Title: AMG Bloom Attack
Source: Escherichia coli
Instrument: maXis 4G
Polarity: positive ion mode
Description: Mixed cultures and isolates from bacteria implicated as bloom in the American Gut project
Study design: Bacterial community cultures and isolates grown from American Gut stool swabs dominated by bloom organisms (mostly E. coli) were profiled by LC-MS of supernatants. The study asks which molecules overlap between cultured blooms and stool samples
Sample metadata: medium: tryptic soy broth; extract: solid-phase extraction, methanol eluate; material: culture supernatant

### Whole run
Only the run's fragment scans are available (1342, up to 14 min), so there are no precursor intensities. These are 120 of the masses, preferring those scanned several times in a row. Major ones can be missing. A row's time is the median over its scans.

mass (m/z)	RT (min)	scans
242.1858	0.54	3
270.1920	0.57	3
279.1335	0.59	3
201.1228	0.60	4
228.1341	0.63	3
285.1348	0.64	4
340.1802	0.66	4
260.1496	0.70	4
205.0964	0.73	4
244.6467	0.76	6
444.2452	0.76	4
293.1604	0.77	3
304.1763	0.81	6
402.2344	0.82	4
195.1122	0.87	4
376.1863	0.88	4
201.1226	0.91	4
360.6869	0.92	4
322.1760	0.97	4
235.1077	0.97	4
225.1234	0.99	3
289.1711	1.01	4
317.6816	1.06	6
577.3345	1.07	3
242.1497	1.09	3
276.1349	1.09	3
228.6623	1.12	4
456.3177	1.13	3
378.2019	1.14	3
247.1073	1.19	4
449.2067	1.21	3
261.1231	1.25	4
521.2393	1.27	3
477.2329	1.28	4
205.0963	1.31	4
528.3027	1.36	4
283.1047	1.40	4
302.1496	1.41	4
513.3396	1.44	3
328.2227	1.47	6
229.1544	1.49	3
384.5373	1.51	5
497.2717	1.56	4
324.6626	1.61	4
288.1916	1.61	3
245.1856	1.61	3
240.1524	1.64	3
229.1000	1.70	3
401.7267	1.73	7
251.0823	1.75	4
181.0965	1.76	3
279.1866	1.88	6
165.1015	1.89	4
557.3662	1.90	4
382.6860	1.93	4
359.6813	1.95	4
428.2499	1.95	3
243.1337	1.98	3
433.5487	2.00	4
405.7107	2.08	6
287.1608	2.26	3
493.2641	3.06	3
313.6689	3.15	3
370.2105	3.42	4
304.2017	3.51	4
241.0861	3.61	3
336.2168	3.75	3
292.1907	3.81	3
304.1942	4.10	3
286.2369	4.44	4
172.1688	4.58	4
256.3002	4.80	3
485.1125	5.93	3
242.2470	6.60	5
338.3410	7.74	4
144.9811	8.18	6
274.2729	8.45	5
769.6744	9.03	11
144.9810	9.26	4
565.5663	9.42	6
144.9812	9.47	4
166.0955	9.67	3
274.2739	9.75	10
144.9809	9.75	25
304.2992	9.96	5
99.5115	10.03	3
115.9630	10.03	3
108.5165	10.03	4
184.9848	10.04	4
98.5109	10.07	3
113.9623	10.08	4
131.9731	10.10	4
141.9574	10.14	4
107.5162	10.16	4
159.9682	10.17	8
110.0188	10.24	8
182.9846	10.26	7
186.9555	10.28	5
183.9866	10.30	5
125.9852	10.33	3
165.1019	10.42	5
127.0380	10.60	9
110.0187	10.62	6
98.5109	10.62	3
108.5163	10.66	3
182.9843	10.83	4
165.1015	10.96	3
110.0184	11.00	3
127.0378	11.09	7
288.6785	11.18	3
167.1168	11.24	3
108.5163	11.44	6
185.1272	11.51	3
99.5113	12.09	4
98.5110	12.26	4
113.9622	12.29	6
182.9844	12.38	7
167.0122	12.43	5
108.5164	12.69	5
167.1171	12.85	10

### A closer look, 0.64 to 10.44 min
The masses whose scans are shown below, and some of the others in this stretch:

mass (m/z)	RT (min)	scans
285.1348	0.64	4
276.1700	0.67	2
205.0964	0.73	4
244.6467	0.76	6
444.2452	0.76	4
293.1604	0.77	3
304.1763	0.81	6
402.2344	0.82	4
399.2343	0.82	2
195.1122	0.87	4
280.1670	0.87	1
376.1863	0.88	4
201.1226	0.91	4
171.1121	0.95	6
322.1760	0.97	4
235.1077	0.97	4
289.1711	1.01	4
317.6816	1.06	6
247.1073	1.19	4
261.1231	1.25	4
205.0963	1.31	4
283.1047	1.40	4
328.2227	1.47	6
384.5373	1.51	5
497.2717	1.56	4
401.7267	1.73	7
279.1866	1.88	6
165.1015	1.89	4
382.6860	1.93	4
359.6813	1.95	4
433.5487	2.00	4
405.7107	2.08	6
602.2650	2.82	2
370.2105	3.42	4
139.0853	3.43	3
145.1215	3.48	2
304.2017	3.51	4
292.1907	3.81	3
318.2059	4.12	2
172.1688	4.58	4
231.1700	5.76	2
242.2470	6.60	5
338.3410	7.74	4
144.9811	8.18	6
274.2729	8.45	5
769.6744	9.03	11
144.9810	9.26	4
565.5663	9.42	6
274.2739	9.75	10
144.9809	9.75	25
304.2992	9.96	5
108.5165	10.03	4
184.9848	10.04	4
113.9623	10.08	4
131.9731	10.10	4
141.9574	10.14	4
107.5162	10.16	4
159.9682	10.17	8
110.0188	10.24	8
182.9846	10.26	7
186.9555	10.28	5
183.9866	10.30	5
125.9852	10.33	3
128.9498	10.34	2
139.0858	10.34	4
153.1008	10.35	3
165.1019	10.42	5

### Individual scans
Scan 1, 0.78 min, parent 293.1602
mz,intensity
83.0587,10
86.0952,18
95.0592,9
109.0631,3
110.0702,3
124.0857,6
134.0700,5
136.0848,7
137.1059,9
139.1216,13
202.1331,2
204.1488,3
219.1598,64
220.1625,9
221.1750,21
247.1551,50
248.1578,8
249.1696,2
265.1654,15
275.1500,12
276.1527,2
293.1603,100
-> Low-mass fragments fit 139.1216 C8H15N2+, 137.1059 C8H13N2+, 136.0848 C7H10N3+, 95.0592 C5H7N2+, 86.0952 C5H12N+. Possible markers: 86.0952 (leucine or isoleucine immonium).

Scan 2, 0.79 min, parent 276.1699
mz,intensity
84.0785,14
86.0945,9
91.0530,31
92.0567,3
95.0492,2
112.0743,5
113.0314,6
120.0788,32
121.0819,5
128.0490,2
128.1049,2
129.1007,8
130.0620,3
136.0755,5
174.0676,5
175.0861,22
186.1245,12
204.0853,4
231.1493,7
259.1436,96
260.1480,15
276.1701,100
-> Low-mass fragments fit 120.0788 C8H10N+, 91.0530 C7H7+. Possible markers: 120.0788 (phenylalanine immonium), 91.0530 (benzyl or tropylium).

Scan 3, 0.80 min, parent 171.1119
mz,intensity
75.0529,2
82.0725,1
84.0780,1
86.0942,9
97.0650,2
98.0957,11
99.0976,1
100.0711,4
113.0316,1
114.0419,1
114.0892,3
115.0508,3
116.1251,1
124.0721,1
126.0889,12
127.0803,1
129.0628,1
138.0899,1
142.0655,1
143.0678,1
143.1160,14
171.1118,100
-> Ion formula C8H15N2O2+; adduct and structure open. This scan alone may not settle the call.

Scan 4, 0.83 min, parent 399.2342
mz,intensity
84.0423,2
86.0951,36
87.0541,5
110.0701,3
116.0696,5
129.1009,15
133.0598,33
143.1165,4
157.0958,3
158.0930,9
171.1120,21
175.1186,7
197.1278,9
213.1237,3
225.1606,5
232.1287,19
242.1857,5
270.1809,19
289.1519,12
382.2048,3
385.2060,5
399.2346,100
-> Low-mass fragments fit 116.0696 C5H10NO2+, 87.0541 C3H7N2O+, 86.0951 C5H12N+. Possible markers: 86.0951 (leucine or isoleucine immonium). Tentative formulas, best first: C17H31N6O5+, score 0.23.

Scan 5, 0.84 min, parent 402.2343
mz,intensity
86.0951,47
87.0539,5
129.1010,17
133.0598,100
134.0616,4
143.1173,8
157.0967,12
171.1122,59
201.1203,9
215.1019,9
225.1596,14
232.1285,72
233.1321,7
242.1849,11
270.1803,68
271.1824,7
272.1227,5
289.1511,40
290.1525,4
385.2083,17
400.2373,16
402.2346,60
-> Low-mass fragments fit 143.1173 C7H15N2O+, 86.0951 C5H12N+. Possible markers: 86.0951 (leucine or isoleucine immonium). Tentative formulas, best first: C20H33N3NaO4+, score 0.13.

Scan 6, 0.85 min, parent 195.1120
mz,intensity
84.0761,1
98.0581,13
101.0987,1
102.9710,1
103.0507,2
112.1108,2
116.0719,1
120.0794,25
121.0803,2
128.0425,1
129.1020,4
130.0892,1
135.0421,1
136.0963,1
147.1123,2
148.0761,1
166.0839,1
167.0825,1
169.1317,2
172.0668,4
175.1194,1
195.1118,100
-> Ion formula C10H15N2O2+; adduct and structure open. This scan alone may not settle the call.
Peak assignments:
- 98.0581: C5H8NO+
- 112.1108: C7H14N+
- 120.0794: C8H10N+
- 135.0421: C8H7O2+
- 166.0839: C9H12NO2+
- 195.1118: C10H15N2O2+ precursor

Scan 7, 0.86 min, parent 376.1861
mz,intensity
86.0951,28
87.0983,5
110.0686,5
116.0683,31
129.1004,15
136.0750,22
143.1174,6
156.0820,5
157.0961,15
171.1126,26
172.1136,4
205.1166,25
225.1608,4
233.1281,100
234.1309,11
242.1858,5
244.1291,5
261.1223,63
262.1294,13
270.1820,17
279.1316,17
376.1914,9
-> Ion formula C19H26N3O5+; adduct and structure open.
Peak assignments:
- 86.0951: C5H12N+
- 129.1004: C6H13N2O+
- 136.0750: C8H10NO+
- 143.1174: C7H15N2O+
- 157.0961: C7H13N2O2+
- 205.1166: C8H17N2O4+
- 225.1608: C17H21+
- 261.1223: C14H17N2O3+
- 262.1294: C14H18N2O3+•
- 270.1820: C18H24NO+
- 279.1316: C14H19N2O4+

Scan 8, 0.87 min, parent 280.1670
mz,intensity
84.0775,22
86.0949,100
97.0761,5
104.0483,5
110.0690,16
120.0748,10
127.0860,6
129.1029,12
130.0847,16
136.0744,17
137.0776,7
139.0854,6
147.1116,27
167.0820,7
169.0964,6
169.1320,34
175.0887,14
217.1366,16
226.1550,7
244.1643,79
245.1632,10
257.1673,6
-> Low-mass fragments fit 104.0483 C7H6N+, 97.0761 C5H9N2+, 86.0949 C5H12N+. Possible markers: 86.0949 (leucine or isoleucine immonium).

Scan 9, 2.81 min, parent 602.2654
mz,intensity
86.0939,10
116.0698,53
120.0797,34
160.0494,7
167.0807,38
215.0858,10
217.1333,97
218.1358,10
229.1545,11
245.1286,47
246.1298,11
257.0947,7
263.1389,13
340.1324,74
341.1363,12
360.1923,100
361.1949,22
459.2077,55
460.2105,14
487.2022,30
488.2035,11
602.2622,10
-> C29H40N5O7S+; most likely C29H39N5O7S as [M+H]+. No structure assigned. Likely class: Polypeptides.
Peak assignments:
- 116.0698: C5H10NO2+
- 120.0797: C8H10N+
- 160.0494: C8H6N3O+
- 167.0807: C8H11N2O2+
- 229.1545: C14H19N3+•
- 257.0947: C19H13O+
- 340.1324: C20H22NO2S+
- 602.2622: C29H40N5O7S+ precursor
Structure candidates for C29H39N5O7S [M+H]+, most likely first:
- CSCCC(NC(=O)C1CCC(=O)N1)C(=O)N1CCCC1C(=O)NC(Cc1ccccc1)C(=O)N1CCCC1C(=O)O (in silico): 0.21
- none of these: 0.79

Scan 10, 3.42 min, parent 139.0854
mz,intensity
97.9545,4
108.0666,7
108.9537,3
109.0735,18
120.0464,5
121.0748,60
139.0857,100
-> C7H11N2O+; most likely C7H10N2O as [M+H]+. No structure assigned.
Peak assignments:
- 108.0666: C6H8N2+•
- 121.0748: C7H9N2+
- 139.0857: C7H11N2O+ precursor
Structure candidates for C7H10N2O [M+H]+, most likely first:
- 2-(3-methylpyrazin-2-yl)ethanol, Cc1nccnc1CCO: 0.23
- 2-(6-methylpyrazin-2-yl)ethanol, Cc1cncc(CCO)n1: 0.21
- 2-(5-methylpyrazin-2-yl)ethanol, Cc1cnc(CCO)cn1: 0.05
- 3-(2-methyl-1H-imidazol-5-yl)prop-2-en-1-ol, Cc1ncc(C=CCO)[nH]1: 0.03
- none of these: 0.48

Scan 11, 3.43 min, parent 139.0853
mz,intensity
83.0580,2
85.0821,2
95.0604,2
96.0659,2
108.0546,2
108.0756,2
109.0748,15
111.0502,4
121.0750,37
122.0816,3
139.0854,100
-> C7H11N2O+; most likely C7H10N2O as [M+H]+. No structure assigned.
Peak assignments:
- 95.0604: C5H7N2+
- 109.0748: C6H9N2+
- 121.0750: C7H9N2+
- 139.0854: C7H11N2O+ precursor
Structure candidates for C7H10N2O [M+H]+, most likely first:
- 2-(3-methylpyrazin-2-yl)ethanol, Cc1nccnc1CCO: 0.23
- 2-(6-methylpyrazin-2-yl)ethanol, Cc1cncc(CCO)n1: 0.21
- 2-(5-methylpyrazin-2-yl)ethanol, Cc1cnc(CCO)cn1: 0.05
- 3-(2-methyl-1H-imidazol-5-yl)prop-2-en-1-ol, Cc1ncc(C=CCO)[nH]1: 0.03
- none of these: 0.48

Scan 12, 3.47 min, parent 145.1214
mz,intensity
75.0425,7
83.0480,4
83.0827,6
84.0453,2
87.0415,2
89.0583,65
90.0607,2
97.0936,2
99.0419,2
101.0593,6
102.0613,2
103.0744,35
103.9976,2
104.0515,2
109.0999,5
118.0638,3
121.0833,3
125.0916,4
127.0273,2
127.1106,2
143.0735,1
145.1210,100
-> C8H17O2+; most likely C8H16O2 as [M+H]+. No structure assigned. Likely class: Fatty Acyls.
Peak assignments:
- 75.0425: C3H7O2+
- 83.0480: C5H7O+
- 101.0593: C5H9O2+
- 103.0744: C5H11O2+
- 109.0999: C8H13+
- 145.1210: C8H17O2+ precursor
Structure candidates for C8H16O2 [M+H]+, most likely first:
- octanoate, CCCCCCCC(=O)O: 0.23
- 6-Methylheptanoic acid, CC(C)CCCCC(=O)O: 0.05
- Methyl heptanoate, CCCCCCC(=O)OC: 0.04
- none of these: 0.68

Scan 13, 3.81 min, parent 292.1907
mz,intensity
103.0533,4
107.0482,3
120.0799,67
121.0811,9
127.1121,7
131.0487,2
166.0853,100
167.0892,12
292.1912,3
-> Level 3: C17H25NO3 | [M+H]+ | Phe-C8:0 or isomer | CCCCCCCC(=O)NC(Cc1ccccc1)C(=O)O.
Peak assignments:
- 103.0533: C8H7+
- 107.0482: C7H7O+
- 120.0799: C8H10N+
- 131.0487: C9H7O+
- 166.0853: C9H12NO2+
- 292.1912: C17H26NO3+ precursor

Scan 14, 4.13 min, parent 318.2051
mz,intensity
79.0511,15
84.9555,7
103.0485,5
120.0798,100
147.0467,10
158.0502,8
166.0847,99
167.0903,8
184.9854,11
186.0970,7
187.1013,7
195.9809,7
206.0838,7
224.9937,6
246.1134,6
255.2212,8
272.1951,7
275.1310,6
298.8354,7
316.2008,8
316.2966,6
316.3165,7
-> Ion formula C19H28NO3+; adduct and structure open. Likely class: Carboxylic acids and derivatives.
Peak assignments:
- 120.0798: C8H10N+
- 166.0847: C9H12NO2+

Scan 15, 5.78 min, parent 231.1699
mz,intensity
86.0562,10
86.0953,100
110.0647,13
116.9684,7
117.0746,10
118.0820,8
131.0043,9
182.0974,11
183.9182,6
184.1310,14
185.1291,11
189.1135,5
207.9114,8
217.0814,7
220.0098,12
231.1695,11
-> C11H23N2O3+; most likely C11H22N2O3 as [M+H]+. No structure assigned. Likely class: Carboxylic acids and derivatives.
Peak assignments:
- 86.0953: C5H12N+
- 184.1310: C10H18NO2+
- 231.1695: C11H23N2O3+ precursor
Structure candidates for C11H22N2O3 [M+H]+, most likely first:
- Leucylvaline, CC(C)CC(N)C(=O)NC(C(=O)O)C(C)C: 0.13
- none of these: 0.87

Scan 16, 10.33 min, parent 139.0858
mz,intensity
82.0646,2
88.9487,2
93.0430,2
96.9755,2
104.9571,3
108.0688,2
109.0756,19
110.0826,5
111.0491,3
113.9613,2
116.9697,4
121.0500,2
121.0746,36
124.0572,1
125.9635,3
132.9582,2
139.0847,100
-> C7H11N2O+; most likely C7H10N2O as [M+H]+. No structure assigned. This scan alone may not settle the call.
Peak assignments:
- 82.0646: C5H8N+
- 93.0430: C5H5N2+
- 109.0756: C6H9N2+
- 121.0746: C7H9N2+
- 139.0847: C7H11N2O+ precursor
Structure candidates for C7H10N2O [M+H]+, most likely first:
- 3-(2-methyl-1H-imidazol-5-yl)prop-2-en-1-ol, Cc1ncc(C=CCO)[nH]1: 0.07
- 3-(5-methyl-1H-imidazol-4-yl)prop-2-en-1-ol, Cc1[nH]cnc1C=CCO: 0.06
- none of these: 0.87

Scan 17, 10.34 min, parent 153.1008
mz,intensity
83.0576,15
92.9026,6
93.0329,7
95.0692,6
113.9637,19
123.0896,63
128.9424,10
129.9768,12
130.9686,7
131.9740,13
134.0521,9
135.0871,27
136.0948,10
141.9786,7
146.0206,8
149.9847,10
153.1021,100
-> Losses from the precursor: CH2O to 123.0896. Low-mass fragments fit 123.0896 C7H11N2+, 93.0329 C6H5O+.

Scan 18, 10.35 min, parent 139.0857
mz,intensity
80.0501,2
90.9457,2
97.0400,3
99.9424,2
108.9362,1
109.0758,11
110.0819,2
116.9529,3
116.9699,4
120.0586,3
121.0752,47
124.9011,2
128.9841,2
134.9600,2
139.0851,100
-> C7H11N2O+; most likely C7H10N2O as [M+H]+. No structure assigned. This scan alone may not settle the call.
Peak assignments:
- 109.0758: C6H9N2+
- 121.0752: C7H9N2+
- 139.0851: C7H11N2O+ precursor
Structure candidates for C7H10N2O [M+H]+, most likely first:
- 3-(2-methyl-1H-imidazol-5-yl)prop-2-en-1-ol, Cc1ncc(C=CCO)[nH]1: 0.07
- 3-(5-methyl-1H-imidazol-4-yl)prop-2-en-1-ol, Cc1[nH]cnc1C=CCO: 0.06
- none of these: 0.87

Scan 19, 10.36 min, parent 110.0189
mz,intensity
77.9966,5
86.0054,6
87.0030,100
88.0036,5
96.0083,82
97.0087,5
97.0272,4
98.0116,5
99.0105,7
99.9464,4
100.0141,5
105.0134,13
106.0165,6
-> Likely inorganic or metal-containing ion.

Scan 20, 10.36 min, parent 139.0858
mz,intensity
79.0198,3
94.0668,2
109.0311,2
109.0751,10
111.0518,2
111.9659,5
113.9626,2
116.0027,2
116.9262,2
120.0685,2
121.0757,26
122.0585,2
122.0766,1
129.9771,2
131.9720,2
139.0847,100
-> C7H11N2O+; most likely C7H10N2O as [M+H]+. No structure assigned.
Peak assignments:
- 109.0751: C6H9N2+
- 121.0757: C7H9N2+
- 122.0585: C7H8NO+
- 139.0847: C7H11N2O+ precursor
Structure candidates for C7H10N2O [M+H]+, most likely first:
- 3-(2-methyl-1H-imidazol-5-yl)prop-2-en-1-ol, Cc1ncc(C=CCO)[nH]1: 0.08
- 3-(5-methyl-1H-imidazol-4-yl)prop-2-en-1-ol, Cc1[nH]cnc1C=CCO: 0.07
- none of these: 0.85

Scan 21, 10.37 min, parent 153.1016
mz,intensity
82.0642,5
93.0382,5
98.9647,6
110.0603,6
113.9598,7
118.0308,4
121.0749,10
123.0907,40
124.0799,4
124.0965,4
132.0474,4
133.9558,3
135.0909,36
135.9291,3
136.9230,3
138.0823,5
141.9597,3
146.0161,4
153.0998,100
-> C8H13N2O+; most likely C8H12N2O as [M+H]+. No structure assigned.
Peak assignments:
- 82.0642: C5H8N+
- 121.0749: C7H9N2+
- 123.0907: C7H11N2+
- 135.0909: C8H11N2+
- 153.0998: C8H13N2O+ precursor
Structure candidates for C8H12N2O [M+H]+, most likely first:
- CCc1cncc(CCO)n1 (in silico): 0.06
- [6-(dimethylamino)-3-pyridinyl]methanol, CN(C)c1ccc(CO)cn1: 0.04
- CCc1cnc(CCO)cn1 (in silico): 0.04
- Cc1cnc(CCO)c(C)n1 (in silico): 0.03
- none of these: 0.83

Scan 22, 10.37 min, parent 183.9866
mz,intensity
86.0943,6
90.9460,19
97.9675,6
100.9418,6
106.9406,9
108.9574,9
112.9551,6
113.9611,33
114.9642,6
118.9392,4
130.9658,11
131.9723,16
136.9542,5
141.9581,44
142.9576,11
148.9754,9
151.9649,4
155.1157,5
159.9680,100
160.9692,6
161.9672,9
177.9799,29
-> Likely inorganic or metal-containing ion.

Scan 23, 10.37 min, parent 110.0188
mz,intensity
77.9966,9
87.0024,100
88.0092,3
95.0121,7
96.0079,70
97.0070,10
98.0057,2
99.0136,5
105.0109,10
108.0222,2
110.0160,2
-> Likely inorganic or metal-containing ion.

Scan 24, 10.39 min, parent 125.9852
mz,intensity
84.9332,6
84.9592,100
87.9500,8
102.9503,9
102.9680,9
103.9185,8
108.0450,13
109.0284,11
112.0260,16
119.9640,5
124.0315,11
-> Likely inorganic or metal-containing ion. This scan alone may not settle the call.

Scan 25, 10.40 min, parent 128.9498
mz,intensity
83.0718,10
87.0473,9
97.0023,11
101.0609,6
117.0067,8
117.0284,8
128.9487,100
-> Best ion formula, uncertain: C2H3Cl2O2+. This scan alone may not settle the call.

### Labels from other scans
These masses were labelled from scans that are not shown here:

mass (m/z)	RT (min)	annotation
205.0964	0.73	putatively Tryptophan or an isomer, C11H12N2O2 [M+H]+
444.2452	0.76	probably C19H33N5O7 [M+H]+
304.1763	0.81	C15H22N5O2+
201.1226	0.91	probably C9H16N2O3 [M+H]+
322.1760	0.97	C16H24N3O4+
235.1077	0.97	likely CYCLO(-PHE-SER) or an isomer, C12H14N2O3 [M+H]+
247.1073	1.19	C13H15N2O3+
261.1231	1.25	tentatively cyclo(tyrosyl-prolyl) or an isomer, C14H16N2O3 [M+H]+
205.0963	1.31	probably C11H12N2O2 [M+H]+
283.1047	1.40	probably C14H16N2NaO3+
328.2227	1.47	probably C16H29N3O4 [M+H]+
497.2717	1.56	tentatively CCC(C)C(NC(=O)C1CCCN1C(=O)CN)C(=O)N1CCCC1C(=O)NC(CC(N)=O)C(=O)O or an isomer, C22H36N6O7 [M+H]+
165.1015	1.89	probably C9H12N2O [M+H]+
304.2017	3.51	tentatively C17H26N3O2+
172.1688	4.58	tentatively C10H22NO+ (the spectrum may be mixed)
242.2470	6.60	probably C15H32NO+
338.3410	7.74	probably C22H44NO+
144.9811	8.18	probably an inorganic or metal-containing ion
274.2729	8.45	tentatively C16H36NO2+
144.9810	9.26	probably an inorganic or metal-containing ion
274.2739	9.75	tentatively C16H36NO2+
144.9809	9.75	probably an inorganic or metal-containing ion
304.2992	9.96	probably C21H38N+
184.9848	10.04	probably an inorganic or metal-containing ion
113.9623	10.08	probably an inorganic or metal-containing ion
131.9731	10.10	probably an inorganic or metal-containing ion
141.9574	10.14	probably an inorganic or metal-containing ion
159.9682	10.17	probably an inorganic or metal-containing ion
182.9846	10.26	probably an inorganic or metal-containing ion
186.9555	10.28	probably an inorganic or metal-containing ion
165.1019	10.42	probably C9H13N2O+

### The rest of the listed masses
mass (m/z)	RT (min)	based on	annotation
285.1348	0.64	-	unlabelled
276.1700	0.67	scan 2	unlabelled
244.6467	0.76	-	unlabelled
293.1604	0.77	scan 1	unlabelled
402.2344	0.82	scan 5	unlabelled
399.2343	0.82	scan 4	unlabelled
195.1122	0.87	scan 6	probably C10H15N2O2+
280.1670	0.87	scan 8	unlabelled
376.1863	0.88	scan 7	C19H26N3O5+
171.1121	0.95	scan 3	probably C8H15N2O2+
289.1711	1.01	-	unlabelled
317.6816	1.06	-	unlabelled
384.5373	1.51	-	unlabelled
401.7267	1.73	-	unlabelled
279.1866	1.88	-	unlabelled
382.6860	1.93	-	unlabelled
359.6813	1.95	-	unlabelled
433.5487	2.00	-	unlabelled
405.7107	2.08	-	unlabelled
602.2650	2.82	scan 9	probably C29H39N5O7S [M+H]+
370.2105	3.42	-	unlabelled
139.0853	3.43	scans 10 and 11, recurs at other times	probably C7H10N2O [M+H]+ (perhaps background, or a peak's tail)
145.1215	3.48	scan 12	probably C8H16O2 [M+H]+
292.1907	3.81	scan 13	tentatively Phe-C8:0 or an isomer, C17H25NO3 [M+H]+
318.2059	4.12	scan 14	C19H28NO3+
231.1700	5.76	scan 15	probably C11H22N2O3 [M+H]+
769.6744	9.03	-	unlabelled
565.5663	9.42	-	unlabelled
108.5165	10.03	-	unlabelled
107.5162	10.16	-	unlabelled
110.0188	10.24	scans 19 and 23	probably an inorganic or metal-containing ion
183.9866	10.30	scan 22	probably an inorganic or metal-containing ion
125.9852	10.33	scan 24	probably an inorganic or metal-containing ion
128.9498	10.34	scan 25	tentatively C2H3Cl2O2+
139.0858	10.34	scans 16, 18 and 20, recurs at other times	probably C7H10N2O [M+H]+ (perhaps background, or a peak's tail)
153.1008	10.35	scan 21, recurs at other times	probably C8H12N2O [M+H]+ (perhaps background, or a peak's tail)